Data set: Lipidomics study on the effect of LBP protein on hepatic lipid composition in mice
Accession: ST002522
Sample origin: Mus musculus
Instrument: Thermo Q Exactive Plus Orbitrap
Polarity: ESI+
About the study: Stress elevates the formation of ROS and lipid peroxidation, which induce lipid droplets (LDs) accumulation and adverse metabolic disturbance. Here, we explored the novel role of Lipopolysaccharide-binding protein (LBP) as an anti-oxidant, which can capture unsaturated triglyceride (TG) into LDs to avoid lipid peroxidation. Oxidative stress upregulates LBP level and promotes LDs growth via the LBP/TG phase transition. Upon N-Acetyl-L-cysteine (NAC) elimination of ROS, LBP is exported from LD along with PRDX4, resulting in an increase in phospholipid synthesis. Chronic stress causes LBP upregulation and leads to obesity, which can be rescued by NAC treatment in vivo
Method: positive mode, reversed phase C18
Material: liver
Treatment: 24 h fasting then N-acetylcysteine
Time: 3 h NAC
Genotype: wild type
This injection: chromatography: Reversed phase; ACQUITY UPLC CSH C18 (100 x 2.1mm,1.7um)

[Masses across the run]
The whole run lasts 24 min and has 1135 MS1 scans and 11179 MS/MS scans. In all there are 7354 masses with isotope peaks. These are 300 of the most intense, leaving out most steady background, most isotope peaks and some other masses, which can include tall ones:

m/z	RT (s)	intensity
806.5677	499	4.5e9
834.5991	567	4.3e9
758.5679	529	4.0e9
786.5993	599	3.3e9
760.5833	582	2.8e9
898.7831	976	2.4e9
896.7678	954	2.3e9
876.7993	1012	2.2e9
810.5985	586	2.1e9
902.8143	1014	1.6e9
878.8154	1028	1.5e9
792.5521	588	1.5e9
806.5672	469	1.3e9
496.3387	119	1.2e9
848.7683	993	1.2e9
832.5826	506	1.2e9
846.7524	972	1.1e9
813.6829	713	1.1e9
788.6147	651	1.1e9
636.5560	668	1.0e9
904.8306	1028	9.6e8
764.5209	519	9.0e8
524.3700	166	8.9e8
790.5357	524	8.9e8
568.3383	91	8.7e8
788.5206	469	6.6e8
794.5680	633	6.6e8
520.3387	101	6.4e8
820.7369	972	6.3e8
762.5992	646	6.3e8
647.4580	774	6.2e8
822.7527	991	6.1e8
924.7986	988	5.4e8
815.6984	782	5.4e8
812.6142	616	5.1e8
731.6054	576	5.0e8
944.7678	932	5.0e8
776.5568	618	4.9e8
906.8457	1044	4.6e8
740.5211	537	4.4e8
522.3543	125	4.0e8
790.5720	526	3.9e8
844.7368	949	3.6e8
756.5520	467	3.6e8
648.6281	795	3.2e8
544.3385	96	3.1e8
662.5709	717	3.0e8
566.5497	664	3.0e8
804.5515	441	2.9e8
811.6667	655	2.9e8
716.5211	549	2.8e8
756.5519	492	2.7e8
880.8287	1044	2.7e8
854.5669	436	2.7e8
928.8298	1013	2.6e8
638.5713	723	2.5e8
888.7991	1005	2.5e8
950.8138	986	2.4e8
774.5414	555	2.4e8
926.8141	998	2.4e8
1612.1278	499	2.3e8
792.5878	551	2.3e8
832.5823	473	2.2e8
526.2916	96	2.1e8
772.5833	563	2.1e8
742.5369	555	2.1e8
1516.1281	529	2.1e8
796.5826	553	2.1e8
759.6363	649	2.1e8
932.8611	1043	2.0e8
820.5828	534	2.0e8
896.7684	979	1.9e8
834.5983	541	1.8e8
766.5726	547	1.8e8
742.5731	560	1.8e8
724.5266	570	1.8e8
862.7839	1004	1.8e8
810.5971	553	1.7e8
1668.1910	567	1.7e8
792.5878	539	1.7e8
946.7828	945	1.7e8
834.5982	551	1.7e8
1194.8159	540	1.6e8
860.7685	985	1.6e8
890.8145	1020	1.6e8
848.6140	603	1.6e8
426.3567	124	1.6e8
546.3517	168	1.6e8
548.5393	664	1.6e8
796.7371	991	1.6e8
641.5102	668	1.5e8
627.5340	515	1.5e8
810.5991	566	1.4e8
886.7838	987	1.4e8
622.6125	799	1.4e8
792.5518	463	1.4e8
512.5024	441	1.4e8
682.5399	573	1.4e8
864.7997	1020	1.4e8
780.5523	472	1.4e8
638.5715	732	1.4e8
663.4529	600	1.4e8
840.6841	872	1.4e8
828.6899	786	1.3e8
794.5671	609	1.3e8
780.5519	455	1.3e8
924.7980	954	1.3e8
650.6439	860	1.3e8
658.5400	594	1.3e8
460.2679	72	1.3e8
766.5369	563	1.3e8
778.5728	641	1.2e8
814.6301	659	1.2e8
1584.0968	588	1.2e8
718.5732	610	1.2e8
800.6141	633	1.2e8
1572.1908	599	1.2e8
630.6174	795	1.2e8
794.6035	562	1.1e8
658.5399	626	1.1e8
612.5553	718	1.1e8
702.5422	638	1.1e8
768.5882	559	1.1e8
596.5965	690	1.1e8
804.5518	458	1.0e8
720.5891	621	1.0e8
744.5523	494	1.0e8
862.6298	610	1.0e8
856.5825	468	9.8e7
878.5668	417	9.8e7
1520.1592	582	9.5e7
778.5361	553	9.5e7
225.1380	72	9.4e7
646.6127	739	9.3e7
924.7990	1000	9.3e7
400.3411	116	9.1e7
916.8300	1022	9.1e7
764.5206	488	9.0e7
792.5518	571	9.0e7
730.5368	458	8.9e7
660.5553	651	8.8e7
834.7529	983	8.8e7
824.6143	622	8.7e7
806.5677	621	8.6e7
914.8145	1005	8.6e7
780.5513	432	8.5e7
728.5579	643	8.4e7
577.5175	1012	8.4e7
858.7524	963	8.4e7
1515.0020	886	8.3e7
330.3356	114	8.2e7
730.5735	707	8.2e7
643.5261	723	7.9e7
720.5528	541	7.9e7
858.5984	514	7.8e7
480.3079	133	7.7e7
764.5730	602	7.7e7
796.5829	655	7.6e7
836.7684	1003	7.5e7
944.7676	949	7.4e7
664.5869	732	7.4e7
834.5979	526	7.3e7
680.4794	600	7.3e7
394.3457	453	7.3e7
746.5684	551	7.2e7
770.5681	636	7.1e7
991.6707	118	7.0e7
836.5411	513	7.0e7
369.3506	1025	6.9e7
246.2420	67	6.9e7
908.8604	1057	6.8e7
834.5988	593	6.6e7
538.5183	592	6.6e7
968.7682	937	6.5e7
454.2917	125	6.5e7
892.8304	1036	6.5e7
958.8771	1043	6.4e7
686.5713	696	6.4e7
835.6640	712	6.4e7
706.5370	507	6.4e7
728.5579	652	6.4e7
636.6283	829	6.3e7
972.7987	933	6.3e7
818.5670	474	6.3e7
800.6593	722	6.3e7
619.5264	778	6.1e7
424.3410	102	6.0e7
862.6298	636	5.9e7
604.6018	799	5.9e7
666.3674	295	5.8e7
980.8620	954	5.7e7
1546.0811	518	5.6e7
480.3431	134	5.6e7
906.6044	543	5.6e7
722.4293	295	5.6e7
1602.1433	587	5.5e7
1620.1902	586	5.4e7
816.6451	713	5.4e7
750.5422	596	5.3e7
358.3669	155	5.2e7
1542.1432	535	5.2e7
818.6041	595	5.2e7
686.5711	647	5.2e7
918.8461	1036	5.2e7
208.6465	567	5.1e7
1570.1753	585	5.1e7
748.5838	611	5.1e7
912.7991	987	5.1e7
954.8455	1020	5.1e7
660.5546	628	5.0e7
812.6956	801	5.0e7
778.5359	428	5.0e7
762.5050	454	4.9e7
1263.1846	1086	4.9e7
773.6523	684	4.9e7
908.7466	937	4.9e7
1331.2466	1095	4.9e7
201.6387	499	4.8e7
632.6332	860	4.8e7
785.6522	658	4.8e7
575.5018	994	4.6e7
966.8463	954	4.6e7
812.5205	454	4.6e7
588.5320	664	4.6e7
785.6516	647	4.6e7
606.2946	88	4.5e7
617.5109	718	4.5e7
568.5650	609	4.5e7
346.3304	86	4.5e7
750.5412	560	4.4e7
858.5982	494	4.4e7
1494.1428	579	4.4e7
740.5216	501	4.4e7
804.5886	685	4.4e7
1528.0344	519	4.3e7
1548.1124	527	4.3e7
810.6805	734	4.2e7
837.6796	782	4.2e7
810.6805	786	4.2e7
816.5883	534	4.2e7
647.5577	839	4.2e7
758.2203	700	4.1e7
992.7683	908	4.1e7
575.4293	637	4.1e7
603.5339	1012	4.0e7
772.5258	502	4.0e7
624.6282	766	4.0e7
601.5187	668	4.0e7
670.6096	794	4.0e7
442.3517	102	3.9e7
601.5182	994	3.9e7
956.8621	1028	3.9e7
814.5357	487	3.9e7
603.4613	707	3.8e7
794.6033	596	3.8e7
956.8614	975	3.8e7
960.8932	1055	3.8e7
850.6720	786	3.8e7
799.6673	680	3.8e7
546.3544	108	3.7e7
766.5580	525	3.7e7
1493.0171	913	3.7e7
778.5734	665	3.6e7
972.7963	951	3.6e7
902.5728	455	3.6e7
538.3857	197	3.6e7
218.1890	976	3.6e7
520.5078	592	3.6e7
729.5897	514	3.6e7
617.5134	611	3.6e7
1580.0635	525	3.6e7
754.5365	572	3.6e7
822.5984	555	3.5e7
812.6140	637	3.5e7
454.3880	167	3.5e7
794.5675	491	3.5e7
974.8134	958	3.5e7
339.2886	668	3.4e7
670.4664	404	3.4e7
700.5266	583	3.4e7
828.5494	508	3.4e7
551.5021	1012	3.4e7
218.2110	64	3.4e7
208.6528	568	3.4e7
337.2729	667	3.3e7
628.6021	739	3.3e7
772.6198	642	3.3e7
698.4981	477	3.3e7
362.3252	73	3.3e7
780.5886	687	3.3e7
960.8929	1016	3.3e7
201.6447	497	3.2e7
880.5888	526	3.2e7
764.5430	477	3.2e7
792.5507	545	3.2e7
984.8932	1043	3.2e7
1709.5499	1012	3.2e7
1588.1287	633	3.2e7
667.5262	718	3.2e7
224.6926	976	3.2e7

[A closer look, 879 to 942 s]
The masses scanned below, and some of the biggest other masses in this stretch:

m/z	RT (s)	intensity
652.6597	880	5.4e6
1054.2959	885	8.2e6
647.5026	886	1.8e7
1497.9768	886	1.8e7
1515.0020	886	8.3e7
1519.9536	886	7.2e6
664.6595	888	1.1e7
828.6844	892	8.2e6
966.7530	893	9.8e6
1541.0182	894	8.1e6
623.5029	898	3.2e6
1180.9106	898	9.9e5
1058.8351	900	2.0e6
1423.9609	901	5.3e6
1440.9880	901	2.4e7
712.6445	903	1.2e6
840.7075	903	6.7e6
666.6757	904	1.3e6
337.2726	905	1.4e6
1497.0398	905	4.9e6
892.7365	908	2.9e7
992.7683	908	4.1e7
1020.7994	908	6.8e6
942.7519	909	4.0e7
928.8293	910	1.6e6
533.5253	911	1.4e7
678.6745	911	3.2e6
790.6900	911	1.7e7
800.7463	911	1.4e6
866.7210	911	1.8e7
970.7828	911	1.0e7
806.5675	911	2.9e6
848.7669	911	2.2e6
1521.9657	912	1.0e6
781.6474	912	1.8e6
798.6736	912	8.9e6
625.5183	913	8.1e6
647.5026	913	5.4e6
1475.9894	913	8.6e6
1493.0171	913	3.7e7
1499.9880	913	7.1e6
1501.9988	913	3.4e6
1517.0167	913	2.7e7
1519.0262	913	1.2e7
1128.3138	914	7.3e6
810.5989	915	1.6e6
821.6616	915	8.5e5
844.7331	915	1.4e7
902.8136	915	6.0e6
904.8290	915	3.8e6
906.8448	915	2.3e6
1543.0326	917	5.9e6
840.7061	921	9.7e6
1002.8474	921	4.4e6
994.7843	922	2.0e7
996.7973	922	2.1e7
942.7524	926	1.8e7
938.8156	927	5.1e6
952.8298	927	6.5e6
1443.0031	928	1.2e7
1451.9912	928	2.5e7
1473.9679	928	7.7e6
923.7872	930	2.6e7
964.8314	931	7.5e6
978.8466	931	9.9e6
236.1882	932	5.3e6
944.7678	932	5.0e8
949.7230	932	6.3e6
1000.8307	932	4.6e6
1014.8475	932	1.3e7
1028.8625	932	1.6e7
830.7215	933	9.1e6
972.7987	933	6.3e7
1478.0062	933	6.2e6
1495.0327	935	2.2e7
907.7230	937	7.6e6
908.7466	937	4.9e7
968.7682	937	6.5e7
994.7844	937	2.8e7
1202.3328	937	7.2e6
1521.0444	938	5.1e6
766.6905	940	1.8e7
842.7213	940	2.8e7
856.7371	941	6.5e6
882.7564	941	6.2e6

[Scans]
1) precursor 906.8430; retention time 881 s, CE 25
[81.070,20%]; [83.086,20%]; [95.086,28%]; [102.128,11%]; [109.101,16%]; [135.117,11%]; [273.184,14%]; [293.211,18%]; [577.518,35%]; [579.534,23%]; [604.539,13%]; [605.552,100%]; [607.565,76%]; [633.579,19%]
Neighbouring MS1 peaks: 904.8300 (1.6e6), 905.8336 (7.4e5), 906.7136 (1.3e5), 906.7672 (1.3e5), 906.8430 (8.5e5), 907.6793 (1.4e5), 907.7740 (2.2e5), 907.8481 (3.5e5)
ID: Ion formula C57H112NO6+; adduct and structure open. Likely class: Glycerolipids.
Peaks: 607.565 = C39H75O4+; 605.552 = C39H73O4+; 579.534 = C37H71O4+; 577.518 = C37H69O4+; 293.211 = C18H29O3+; 135.117 = C10H15+; 109.101 = C8H13+; 95.086 = C7H11+; 83.086 = C6H11+; 81.070 = C6H9+

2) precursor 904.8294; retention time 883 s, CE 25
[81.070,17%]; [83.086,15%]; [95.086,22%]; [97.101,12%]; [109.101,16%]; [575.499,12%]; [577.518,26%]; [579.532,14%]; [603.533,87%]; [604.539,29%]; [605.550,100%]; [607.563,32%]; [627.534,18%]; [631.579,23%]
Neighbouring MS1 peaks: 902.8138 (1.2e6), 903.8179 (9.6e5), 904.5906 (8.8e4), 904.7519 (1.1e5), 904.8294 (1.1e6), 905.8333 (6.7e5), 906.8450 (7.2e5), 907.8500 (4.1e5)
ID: Lipid: TG 54:2 (C57H106O6, [M+NH4]+).
Peaks: 605.550 = C39H73O4+; 603.533 = C39H71O4+; 577.518 = C37H69O4+; 109.101 = C8H13+; 97.101 = C7H13+; 95.086 = C7H11+; 83.086 = C6H11+; 81.070 = C6H9+

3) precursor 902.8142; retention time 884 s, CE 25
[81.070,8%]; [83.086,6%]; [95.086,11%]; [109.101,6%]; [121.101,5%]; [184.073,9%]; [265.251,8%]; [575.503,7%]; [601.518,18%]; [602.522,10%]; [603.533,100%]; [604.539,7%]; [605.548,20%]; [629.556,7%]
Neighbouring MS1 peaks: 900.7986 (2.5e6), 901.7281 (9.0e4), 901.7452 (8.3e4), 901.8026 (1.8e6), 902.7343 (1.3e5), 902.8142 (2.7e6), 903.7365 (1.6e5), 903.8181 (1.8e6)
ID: Level 3: TG 54:3 | C57H104O6 | [M+NH4]+.
Peaks: 603.533 = C39H71O4+; 601.518 = C39H69O4+; 575.503 = C37H67O4+; 121.101 = C9H13+; 109.101 = C8H13+; 95.086 = C7H11+; 83.086 = C6H11+; 81.070 = C6H9+

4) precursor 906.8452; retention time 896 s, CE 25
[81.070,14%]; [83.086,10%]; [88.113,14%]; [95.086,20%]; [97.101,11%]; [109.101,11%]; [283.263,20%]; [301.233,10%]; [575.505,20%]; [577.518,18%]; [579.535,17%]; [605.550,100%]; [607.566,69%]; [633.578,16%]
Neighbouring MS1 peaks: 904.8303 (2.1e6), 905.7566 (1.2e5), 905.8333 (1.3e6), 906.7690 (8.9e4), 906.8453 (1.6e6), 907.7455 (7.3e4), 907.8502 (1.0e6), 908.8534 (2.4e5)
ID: Ion formula C57H112NO6+; adduct and structure open. Likely class: Glycerolipids.
Peaks: 607.566 = C39H75O4+; 605.550 = C39H73O4+; 579.535 = C37H71O4+; 577.518 = C37H69O4+; 283.263 = C18H35O2+; 109.101 = C8H13+; 97.101 = C7H13+; 95.086 = C7H11+; 83.086 = C6H11+; 81.070 = C6H9+

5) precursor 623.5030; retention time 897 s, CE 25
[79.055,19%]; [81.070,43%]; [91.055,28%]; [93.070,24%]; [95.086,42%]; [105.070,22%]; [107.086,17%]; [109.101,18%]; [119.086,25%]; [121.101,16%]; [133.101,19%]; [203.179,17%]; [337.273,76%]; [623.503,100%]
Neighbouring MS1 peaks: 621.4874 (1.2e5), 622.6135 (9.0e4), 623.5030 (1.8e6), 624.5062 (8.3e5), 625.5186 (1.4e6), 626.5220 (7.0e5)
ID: Ion formula C41H67O4+; adduct and structure open. Likely class: Glycerolipids.
Peaks: 623.503 = C41H67O4+ precursor; 337.273 = C21H37O3+; 203.179 = C15H23+; 133.101 = C10H13+; 121.101 = C9H13+; 119.086 = C9H11+; 109.101 = C8H13+; 107.086 = C8H11+; 105.070 = C8H9+; 95.086 = C7H11+; 93.070 = C7H9+; 91.055 = C7H7+; 81.070 = C6H9+; 79.055 = C6H7+

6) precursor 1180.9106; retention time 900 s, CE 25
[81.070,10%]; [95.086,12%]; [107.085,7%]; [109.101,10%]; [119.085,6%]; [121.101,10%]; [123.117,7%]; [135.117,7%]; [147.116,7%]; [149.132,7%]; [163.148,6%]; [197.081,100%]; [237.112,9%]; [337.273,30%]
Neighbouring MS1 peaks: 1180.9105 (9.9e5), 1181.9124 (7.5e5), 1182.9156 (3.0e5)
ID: By mass alone: 163.148 C12H19+, 147.116 C11H15+, 135.117 C10H15+, 123.117 C9H15+, 121.101 C9H13+, 119.085 C9H11+, 109.101 C8H13+, 107.085 C8H11+, 95.086 C7H11+, 81.070 C6H9+.

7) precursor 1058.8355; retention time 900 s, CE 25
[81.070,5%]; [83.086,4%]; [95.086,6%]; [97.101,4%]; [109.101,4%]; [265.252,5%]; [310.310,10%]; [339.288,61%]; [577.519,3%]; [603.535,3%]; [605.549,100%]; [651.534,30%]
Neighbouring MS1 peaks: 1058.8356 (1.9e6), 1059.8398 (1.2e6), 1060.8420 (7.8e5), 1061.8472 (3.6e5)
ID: By mass alone: 95.086 C7H11+, 81.070 C6H9+.

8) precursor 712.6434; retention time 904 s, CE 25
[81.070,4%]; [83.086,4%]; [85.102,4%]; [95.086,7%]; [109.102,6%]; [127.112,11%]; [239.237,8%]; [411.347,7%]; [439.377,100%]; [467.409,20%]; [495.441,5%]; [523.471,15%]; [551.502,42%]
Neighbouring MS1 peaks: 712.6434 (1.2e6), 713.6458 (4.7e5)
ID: triacylglycerol; TG 40:0; C43H82O6; [M+NH4]+. Only the total of carbons and double bonds is known.
Peaks: 551.502 = C35H67O4+ (C8H19NO2 lost); 523.471 = C33H63O4+ (C10H23NO2 lost); 495.441 = C31H59O4+; 467.409 = C29H55O4+; 439.377 = C27H51O4+; 411.347 = C25H47O4+; 239.237 = C16H31O+; 127.112 = C8H15O+; 109.102 = C8H13+; 95.086 = C7H11+

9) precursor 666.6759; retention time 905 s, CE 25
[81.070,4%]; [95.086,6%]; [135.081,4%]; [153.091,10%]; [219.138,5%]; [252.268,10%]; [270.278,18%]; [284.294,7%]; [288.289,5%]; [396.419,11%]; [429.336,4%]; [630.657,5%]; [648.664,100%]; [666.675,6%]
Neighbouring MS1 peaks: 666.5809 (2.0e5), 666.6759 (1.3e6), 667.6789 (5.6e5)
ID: Ion C43H88NO3+, likely [M+H]+ of C43H87NO3; structure open. Likely class: Sphingolipids.
Peaks: 666.675 = C43H88NO3+ precursor; 648.664 = C43H86NO2+ (H2O lost); 630.657 = C43H84NO+ (2 H2O lost); 396.419 = C26H54NO+; 153.091 = C9H13O2+; 135.081 = C9H11O+; 95.086 = C7H11+; 81.070 = C6H9+

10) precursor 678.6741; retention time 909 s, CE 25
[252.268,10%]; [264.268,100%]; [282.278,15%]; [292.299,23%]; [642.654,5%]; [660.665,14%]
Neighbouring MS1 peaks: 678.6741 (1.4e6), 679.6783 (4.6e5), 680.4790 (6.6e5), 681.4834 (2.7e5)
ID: ceramide; Cer 18:1;O2/26:0; C44H87NO3; [M+H]+.
Peaks: 660.665 = C44H86NO2+ (H2O lost); 642.654 = C44H84NO+ (2 H2O lost); 292.299 = C20H38N+; 282.278 = C18H36NO+

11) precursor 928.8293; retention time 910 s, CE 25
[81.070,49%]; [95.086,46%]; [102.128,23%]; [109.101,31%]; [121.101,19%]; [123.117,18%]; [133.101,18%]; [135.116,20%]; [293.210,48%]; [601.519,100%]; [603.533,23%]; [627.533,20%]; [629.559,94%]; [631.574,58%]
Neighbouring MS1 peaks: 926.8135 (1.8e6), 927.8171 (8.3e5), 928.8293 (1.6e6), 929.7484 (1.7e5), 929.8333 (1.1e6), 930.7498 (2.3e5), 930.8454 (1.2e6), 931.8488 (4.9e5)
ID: Ion formula C59H110NO6+; adduct and structure open. Likely class: Glycerolipids.
Peaks: 601.519 = C39H69O4+; 293.210 = C18H29O3+; 135.116 = C10H15+; 133.101 = C10H13+; 123.117 = C9H15+; 121.101 = C9H13+; 109.101 = C8H13+; 95.086 = C7H11+; 81.070 = C6H9+

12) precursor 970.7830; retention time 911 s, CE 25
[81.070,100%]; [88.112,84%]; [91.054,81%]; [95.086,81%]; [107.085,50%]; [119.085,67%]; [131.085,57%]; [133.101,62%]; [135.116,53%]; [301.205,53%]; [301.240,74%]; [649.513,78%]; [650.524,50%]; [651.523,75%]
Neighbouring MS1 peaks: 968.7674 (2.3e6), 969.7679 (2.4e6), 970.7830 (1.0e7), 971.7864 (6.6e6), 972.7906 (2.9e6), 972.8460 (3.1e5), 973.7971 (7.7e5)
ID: Ion formula C63H104NO6+; adduct and structure open. Likely class: Glycerolipids.
Peaks: 651.523 = C42H69NO4+•; 301.240 = C20H31NO+•; 301.205 = C19H27NO2+•; 135.116 = C10H15+; 133.101 = C10H13+; 131.085 = C10H11+; 119.085 = C9H11+; 107.085 = C8H11+; 95.086 = C7H11+; 91.054 = C7H7+; 81.070 = C6H9+

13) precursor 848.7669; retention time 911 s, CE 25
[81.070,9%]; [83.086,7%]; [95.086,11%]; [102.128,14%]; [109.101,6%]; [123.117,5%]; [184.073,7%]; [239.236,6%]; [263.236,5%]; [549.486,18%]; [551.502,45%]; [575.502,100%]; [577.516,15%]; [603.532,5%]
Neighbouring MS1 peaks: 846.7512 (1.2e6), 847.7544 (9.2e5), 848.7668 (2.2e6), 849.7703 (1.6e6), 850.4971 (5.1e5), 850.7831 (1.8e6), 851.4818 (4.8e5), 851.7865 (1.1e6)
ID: Ion formula C53H102NO6+; adduct and structure open.

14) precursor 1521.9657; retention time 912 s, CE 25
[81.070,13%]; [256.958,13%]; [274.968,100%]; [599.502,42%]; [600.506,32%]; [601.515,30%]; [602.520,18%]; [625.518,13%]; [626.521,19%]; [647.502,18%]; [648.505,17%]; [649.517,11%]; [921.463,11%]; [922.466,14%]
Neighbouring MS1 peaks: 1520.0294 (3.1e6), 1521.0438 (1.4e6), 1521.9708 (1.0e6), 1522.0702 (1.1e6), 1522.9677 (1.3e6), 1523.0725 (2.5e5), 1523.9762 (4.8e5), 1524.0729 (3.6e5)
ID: Ion formula probably C85H144NaO17P2+. Another ion of the same compound would help confirm this. Much of the strong signal is not assigned to this ion. The spectrum may be mixed.

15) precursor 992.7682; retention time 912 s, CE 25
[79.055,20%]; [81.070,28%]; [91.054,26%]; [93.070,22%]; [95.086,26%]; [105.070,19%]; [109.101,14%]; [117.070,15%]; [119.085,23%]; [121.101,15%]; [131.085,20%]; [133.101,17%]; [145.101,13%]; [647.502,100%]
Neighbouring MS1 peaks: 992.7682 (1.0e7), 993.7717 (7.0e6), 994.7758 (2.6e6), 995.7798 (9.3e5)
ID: Lipid: TG 62:14 (C65H98O6, [M+NH4]+). Sum composition; the individual chains are not resolved.
Peaks: 647.502 = C43H67O4+; 145.101 = C11H13+; 133.101 = C10H13+; 131.085 = C10H11+; 121.101 = C9H13+; 119.085 = C9H11+; 117.070 = C9H9+; 109.101 = C8H13+; 105.070 = C8H9+; 95.086 = C7H11+; 93.070 = C7H9+; 91.054 = C7H7+; 81.070 = C6H9+; 79.055 = C6H7+

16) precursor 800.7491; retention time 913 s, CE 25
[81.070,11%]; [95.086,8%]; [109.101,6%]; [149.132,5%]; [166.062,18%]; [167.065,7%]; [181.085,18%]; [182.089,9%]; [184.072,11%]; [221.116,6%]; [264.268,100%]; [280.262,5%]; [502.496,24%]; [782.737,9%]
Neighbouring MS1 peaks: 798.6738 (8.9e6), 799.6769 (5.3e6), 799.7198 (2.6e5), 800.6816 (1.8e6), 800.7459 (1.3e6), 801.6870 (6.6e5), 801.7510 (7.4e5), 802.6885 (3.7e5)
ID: By mass alone: 109.101 C8H13+, 95.086 C7H11+, 81.070 C6H9+. The spectrum may be mixed.

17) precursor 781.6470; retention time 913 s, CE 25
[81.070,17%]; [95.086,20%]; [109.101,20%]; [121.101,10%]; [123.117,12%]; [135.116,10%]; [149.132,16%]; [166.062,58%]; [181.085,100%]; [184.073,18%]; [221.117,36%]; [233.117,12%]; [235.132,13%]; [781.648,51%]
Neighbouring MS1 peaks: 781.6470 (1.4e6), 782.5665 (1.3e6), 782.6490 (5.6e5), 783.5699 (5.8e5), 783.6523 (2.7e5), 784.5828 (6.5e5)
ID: By mass alone: 149.132 C11H17+, 135.116 C10H15+, 123.117 C9H15+, 121.101 C9H13+, 109.101 C8H13+, 95.086 C7H11+, 81.070 C6H9+.

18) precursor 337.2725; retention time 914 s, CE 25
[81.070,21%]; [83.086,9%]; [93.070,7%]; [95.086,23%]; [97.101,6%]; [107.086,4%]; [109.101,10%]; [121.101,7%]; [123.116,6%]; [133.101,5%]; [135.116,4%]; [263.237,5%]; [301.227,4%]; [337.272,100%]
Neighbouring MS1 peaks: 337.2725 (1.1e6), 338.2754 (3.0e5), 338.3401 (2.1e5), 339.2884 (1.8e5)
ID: Ion formula C21H37O3+; adduct and structure open. Possibly formed in the source.
Peaks: 337.272 = C21H37O3+ precursor; 263.237 = C18H31O+ (C3H6O2 lost); 135.116 = C10H15+; 133.101 = C10H13+; 123.116 = C9H15+; 121.101 = C9H13+; 109.101 = C8H13+; 107.086 = C8H11+; 97.101 = C7H13+; 95.086 = C7H11+; 93.070 = C7H9+; 83.086 = C6H11+; 81.070 = C6H9+

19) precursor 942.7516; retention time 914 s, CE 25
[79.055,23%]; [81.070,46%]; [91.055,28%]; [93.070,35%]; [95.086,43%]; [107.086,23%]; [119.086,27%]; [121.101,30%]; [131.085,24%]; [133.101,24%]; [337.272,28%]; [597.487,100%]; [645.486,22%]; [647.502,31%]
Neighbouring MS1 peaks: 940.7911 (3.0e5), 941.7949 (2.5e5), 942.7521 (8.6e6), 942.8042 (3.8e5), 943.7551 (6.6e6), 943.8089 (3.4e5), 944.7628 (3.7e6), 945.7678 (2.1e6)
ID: Level 3: TG 58:11 | C61H96O6 | [M+NH4]+. Sum composition; the individual chains are not resolved.
Peaks: 647.502 = C43H67O4+; 645.486 = C43H65O4+; 597.487 = C39H65O4+; 133.101 = C10H13+; 131.085 = C10H11+; 121.101 = C9H13+; 119.086 = C9H11+; 107.086 = C8H11+; 95.086 = C7H11+; 93.070 = C7H9+; 91.055 = C7H7+; 81.070 = C6H9+; 79.055 = C6H7+

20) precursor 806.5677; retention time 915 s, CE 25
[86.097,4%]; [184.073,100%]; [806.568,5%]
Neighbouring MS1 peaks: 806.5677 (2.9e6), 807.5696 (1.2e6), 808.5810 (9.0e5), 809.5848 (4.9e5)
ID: Lipid PC 38:6 (C46H80NO8P, [M+H]+); chains and positions are not fixed.
Peaks: 806.568 = C46H81NO8P+ precursor; 184.073 = C5H15NO4P+; 86.097 = C5H12N+

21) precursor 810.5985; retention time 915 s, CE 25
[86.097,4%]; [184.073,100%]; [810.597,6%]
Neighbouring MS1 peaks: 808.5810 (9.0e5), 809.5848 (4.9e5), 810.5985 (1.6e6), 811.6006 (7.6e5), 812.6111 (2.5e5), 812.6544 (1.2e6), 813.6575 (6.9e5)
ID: [M+H]+ of PC 38:4, C46H84NO8P (rule-based lipid annotation). Only the total of carbons and double bonds is known.
Peaks: 810.597 = C46H85NO8P+ precursor; 184.073 = C5H15NO4P+

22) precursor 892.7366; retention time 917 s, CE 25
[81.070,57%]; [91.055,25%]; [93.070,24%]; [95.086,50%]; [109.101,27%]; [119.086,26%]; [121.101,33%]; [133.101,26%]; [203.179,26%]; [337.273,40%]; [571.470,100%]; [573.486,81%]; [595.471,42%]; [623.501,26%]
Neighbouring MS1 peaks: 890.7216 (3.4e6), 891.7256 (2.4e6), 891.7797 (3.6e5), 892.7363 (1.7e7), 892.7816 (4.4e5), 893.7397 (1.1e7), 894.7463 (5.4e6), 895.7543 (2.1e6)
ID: Ion formula C55H99NNaO6+; adduct and structure open. Another ion of the same compound would help confirm this.
Peaks: 623.501 = C39H68NaO4+; 571.470 = C35H64NaO4+; 337.273 = C19H38NaO3+; 203.179 = C15H23+; 133.101 = C10H13+; 121.101 = C9H13+; 119.086 = C9H11+; 109.101 = C8H13+; 95.086 = C7H11+; 93.070 = C7H9+; 91.055 = C7H7+; 81.070 = C6H9+

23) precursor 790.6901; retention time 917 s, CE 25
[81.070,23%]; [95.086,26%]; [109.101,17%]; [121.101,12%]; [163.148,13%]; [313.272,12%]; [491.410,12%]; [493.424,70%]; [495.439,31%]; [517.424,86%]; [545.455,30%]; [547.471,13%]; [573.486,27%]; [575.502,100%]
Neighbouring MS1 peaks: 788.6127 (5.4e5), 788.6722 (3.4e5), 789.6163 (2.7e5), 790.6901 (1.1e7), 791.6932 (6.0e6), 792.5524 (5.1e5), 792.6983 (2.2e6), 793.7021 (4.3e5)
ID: Lipid: TG 46:3 (C49H88O6, [M+NH4]+).
Peaks: 575.502 = C37H67O4+; 547.471 = C35H63O4+; 545.455 = C35H61O4+; 517.424 = C33H57O4+; 493.424 = C31H57O4+; 491.410 = C31H55O4+; 163.148 = C12H19+; 121.101 = C9H13+; 109.101 = C8H13+; 95.086 = C7H11+; 81.070 = C6H9+

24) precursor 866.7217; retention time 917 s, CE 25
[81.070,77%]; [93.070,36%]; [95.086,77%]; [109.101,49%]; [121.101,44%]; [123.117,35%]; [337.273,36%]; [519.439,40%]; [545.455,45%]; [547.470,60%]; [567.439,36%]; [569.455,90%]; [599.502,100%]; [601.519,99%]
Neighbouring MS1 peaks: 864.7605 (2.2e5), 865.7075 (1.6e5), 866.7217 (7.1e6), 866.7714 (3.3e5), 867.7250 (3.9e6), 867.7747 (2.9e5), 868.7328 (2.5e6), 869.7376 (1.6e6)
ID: Ion C55H96NO6+, likely [M+NH4]+ of C55H92O6; structure open. Likely class: Glycerolipids.
Peaks: 601.519 = C39H69O4+; 599.502 = C39H67O4+; 569.455 = C37H61O4+; 567.439 = C37H59O4+; 545.455 = C35H61O4+; 337.273 = C21H37O3+; 123.117 = C9H15+; 121.101 = C9H13+; 109.101 = C8H13+; 95.086 = C7H11+; 93.070 = C7H9+; 81.070 = C6H9+

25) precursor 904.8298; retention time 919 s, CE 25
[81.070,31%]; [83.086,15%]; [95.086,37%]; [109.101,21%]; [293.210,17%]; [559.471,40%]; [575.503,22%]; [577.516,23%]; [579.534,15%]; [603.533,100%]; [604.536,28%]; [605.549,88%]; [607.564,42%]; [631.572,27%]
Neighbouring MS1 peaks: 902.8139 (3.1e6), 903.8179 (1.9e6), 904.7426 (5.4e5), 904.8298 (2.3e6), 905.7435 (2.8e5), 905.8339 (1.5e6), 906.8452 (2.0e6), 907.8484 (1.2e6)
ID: Ion formula C57H110NO6+; adduct and structure open. Likely class: Glycerolipids.
Peaks: 605.549 = C39H73O4+; 579.534 = C37H71O4+; 575.503 = C37H67O4+; 109.101 = C8H13+; 95.086 = C7H11+; 83.086 = C6H11+; 81.070 = C6H9+

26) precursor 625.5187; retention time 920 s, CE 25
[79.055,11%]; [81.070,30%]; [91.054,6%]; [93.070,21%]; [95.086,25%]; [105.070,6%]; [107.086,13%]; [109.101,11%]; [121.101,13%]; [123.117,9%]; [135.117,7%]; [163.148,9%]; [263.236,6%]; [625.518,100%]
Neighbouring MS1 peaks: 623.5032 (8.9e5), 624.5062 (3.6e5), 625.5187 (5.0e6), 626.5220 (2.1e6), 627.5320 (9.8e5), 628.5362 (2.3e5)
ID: Ion formula C41H69O4+; adduct and structure open. Likely class: Glycerolipids.
Peaks: 625.518 = C41H69O4+ precursor; 263.236 = C18H31O+; 163.148 = C12H19+; 135.117 = C10H15+; 123.117 = C9H15+; 121.101 = C9H13+; 109.101 = C8H13+; 107.086 = C8H11+; 105.070 = C8H9+; 95.086 = C7H11+; 93.070 = C7H9+; 91.054 = C7H7+; 81.070 = C6H9+; 79.055 = C6H7+

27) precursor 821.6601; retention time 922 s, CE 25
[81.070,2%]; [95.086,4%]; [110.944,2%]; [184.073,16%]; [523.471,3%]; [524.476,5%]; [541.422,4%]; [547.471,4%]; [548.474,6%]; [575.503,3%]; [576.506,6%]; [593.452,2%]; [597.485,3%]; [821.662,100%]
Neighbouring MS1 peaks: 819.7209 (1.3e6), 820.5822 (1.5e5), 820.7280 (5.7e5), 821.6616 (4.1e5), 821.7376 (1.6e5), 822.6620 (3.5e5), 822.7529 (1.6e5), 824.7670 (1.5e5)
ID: By mass alone: 95.086 C7H11+, 81.070 C6H9+.

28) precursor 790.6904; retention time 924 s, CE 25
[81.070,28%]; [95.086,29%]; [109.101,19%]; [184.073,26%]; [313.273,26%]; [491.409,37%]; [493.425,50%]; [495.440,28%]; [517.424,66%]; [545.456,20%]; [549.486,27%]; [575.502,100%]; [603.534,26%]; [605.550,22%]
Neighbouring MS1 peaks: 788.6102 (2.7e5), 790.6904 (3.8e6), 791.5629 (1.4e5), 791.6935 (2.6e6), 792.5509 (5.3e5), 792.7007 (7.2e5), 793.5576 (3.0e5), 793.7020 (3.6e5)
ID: triacylglycerol; TG 46:3; C49H88O6; [M+NH4]+. Sum composition; the individual chains are not resolved.
Peaks: 605.550 = C39H73O4+ (C10H19NO2 lost); 603.534 = C39H71O4+ (C10H21NO2 lost); 575.502 = C37H67O4+; 545.456 = C35H61O4+; 517.424 = C33H57O4+; 495.440 = C31H59O4+; 493.425 = C31H57O4+; 491.409 = C31H55O4+; 313.273 = C19H37O3+; 109.101 = C8H13+; 95.086 = C7H11+; 81.070 = C6H9+

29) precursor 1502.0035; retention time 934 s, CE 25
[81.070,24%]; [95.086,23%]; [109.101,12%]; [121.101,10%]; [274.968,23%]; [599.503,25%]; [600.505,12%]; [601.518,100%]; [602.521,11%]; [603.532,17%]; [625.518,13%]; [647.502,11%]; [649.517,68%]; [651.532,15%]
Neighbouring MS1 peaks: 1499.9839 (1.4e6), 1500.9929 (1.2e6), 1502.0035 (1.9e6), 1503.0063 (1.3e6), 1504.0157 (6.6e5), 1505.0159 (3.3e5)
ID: Ion formula probably C83H146NaO17P2+. The selected precursor is its M+2 isotope peak.

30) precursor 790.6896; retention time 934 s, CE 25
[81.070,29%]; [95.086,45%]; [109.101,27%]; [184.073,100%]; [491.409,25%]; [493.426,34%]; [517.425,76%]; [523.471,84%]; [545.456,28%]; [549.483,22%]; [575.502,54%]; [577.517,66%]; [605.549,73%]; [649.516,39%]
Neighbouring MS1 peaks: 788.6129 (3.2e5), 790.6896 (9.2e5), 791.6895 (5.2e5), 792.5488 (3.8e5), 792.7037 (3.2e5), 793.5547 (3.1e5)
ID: Lipid: TG 46:3 (C49H88O6, [M+NH4]+). Sum composition; the individual chains are not resolved.
Peaks: 605.549 = C39H73O4+ (C10H19NO2 lost); 575.502 = C37H67O4+; 545.456 = C35H61O4+; 523.471 = C33H63O4+; 517.425 = C33H57O4+; 493.426 = C31H57O4+; 491.409 = C31H55O4+; 109.101 = C8H13+; 95.086 = C7H11+; 81.070 = C6H9+

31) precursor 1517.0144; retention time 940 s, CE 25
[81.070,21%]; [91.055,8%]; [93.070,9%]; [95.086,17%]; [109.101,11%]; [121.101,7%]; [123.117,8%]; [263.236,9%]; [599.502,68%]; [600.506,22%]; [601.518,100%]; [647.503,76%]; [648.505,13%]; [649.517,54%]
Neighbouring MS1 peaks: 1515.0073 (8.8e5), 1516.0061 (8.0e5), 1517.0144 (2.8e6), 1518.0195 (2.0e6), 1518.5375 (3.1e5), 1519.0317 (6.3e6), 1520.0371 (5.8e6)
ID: Ion formula probably C85H148NO17P2+. Much of the strong signal is not assigned to this ion.

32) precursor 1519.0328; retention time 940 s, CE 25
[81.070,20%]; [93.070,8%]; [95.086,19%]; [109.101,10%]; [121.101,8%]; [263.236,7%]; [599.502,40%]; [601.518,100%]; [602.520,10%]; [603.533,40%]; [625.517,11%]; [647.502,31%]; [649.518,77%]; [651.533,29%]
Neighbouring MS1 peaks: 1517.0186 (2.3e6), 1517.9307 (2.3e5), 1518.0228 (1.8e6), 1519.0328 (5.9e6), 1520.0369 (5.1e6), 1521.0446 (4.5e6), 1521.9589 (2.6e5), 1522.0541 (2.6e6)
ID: Ion formula probably C85H148NO17P2+. The selected precursor is its M+2 isotope peak.

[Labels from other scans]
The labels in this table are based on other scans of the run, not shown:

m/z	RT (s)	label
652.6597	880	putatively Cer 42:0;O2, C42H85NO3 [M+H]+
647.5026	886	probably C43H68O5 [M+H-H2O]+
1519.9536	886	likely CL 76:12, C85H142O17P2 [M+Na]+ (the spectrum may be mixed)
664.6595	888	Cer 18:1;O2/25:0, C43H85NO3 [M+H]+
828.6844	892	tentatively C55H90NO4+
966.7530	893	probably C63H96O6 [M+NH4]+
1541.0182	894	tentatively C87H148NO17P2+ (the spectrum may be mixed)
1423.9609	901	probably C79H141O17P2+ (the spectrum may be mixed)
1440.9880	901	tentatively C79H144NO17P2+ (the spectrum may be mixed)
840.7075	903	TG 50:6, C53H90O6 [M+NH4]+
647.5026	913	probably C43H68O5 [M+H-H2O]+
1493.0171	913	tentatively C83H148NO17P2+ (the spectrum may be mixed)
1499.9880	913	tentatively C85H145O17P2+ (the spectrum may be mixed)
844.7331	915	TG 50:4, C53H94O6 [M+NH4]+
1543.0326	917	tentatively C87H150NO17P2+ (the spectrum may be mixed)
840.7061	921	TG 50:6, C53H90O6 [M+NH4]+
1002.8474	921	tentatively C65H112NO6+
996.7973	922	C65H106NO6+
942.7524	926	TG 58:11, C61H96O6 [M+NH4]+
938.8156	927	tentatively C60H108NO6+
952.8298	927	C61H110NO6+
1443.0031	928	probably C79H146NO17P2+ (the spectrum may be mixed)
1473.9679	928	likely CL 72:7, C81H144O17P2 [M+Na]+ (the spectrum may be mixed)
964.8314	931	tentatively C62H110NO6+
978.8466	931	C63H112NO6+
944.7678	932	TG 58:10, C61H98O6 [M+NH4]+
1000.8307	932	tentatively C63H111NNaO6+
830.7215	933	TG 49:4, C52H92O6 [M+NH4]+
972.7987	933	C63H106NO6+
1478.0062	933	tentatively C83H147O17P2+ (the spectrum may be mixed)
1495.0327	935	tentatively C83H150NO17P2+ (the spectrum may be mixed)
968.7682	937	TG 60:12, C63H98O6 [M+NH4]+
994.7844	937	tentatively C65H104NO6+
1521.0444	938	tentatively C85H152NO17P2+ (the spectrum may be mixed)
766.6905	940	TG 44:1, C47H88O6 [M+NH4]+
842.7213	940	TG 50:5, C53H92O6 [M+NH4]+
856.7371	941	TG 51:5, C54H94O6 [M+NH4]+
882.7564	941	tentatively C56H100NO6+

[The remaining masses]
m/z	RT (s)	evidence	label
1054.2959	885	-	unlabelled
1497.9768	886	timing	probably [M+H]+ of the molecule that gives 1519.9536 (likely CL 76:12)
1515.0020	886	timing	probably [M+NH4]+ of the molecule that gives 1519.9536 (likely CL 76:12)
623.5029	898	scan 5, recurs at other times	C41H67O4+ (perhaps background, or a peak's tail)
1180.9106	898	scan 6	unlabelled
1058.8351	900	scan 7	unlabelled
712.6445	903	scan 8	TG 40:0, C43H82O6 [M+NH4]+
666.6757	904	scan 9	probably C43H87NO3 [M+H]+
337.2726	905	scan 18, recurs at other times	C21H37O3+ (perhaps background, or a peak's tail)
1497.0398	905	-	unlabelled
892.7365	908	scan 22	probably C55H99NNaO6+
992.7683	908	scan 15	TG 62:14, C65H98O6 [M+NH4]+
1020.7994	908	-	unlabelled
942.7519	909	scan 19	TG 58:11, C61H96O6 [M+NH4]+
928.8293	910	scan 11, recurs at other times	C59H110NO6+ (perhaps background, or a peak's tail)
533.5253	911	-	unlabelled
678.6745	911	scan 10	Cer 18:1;O2/26:0, C44H87NO3 [M+H]+
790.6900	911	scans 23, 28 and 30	TG 46:3, C49H88O6 [M+NH4]+
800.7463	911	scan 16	unlabelled
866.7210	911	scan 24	probably C55H92O6 [M+NH4]+
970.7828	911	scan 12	C63H104NO6+
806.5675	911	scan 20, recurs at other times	PC 38:6, C46H80NO8P [M+H]+ (perhaps background, or a peak's tail)
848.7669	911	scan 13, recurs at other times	probably C53H102NO6+ (perhaps background, or a peak's tail)
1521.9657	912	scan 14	tentatively C85H144NaO17P2+ (the spectrum may be mixed)
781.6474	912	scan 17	unlabelled
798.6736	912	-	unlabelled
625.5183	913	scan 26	C41H69O4+
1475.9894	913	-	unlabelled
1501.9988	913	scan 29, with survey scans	probably an isotope peak of 1499.9880
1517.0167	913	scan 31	tentatively C85H148NO17P2+ (the spectrum may be mixed)
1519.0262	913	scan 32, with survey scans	probably an isotope peak of 1517.0167
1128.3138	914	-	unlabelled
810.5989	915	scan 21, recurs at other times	PC 38:4, C46H84NO8P [M+H]+ (perhaps background, or a peak's tail)
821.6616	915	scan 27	unlabelled
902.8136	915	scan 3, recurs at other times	TG 54:3, C57H104O6 [M+NH4]+ (perhaps background, or a peak's tail)
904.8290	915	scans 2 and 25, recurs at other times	TG 54:2, C57H106O6 [M+NH4]+ (perhaps background, or a peak's tail)
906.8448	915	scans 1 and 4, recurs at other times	C57H112NO6+ (perhaps background, or a peak's tail)
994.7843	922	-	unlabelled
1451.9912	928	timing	probably [M+H]+ of the molecule that gives 1473.9679 (likely CL 72:7)
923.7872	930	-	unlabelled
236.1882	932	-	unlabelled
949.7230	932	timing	probably [M+Na]+ of the molecule that gives 944.7678 (TG 58:10)
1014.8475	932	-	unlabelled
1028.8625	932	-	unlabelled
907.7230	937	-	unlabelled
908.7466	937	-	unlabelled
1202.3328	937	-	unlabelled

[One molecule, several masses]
- At 886 s, 3 masses probably come from one molecule, likely CL 76:12 (C85H142O17P2): 1519.9536 [M+Na]+, 1497.9768 [M+H]+ and 1515.0020 [M+NH4]+.
- At 928 s, 2 masses probably come from one molecule, likely CL 72:7 (C81H144O17P2): 1473.9679 [M+Na]+ and 1451.9912 [M+H]+.
- At 932 s, 2 masses probably come from one molecule, TG 58:10 (C61H98O6): 944.7678 [M+NH4]+ and 949.7230 [M+Na]+.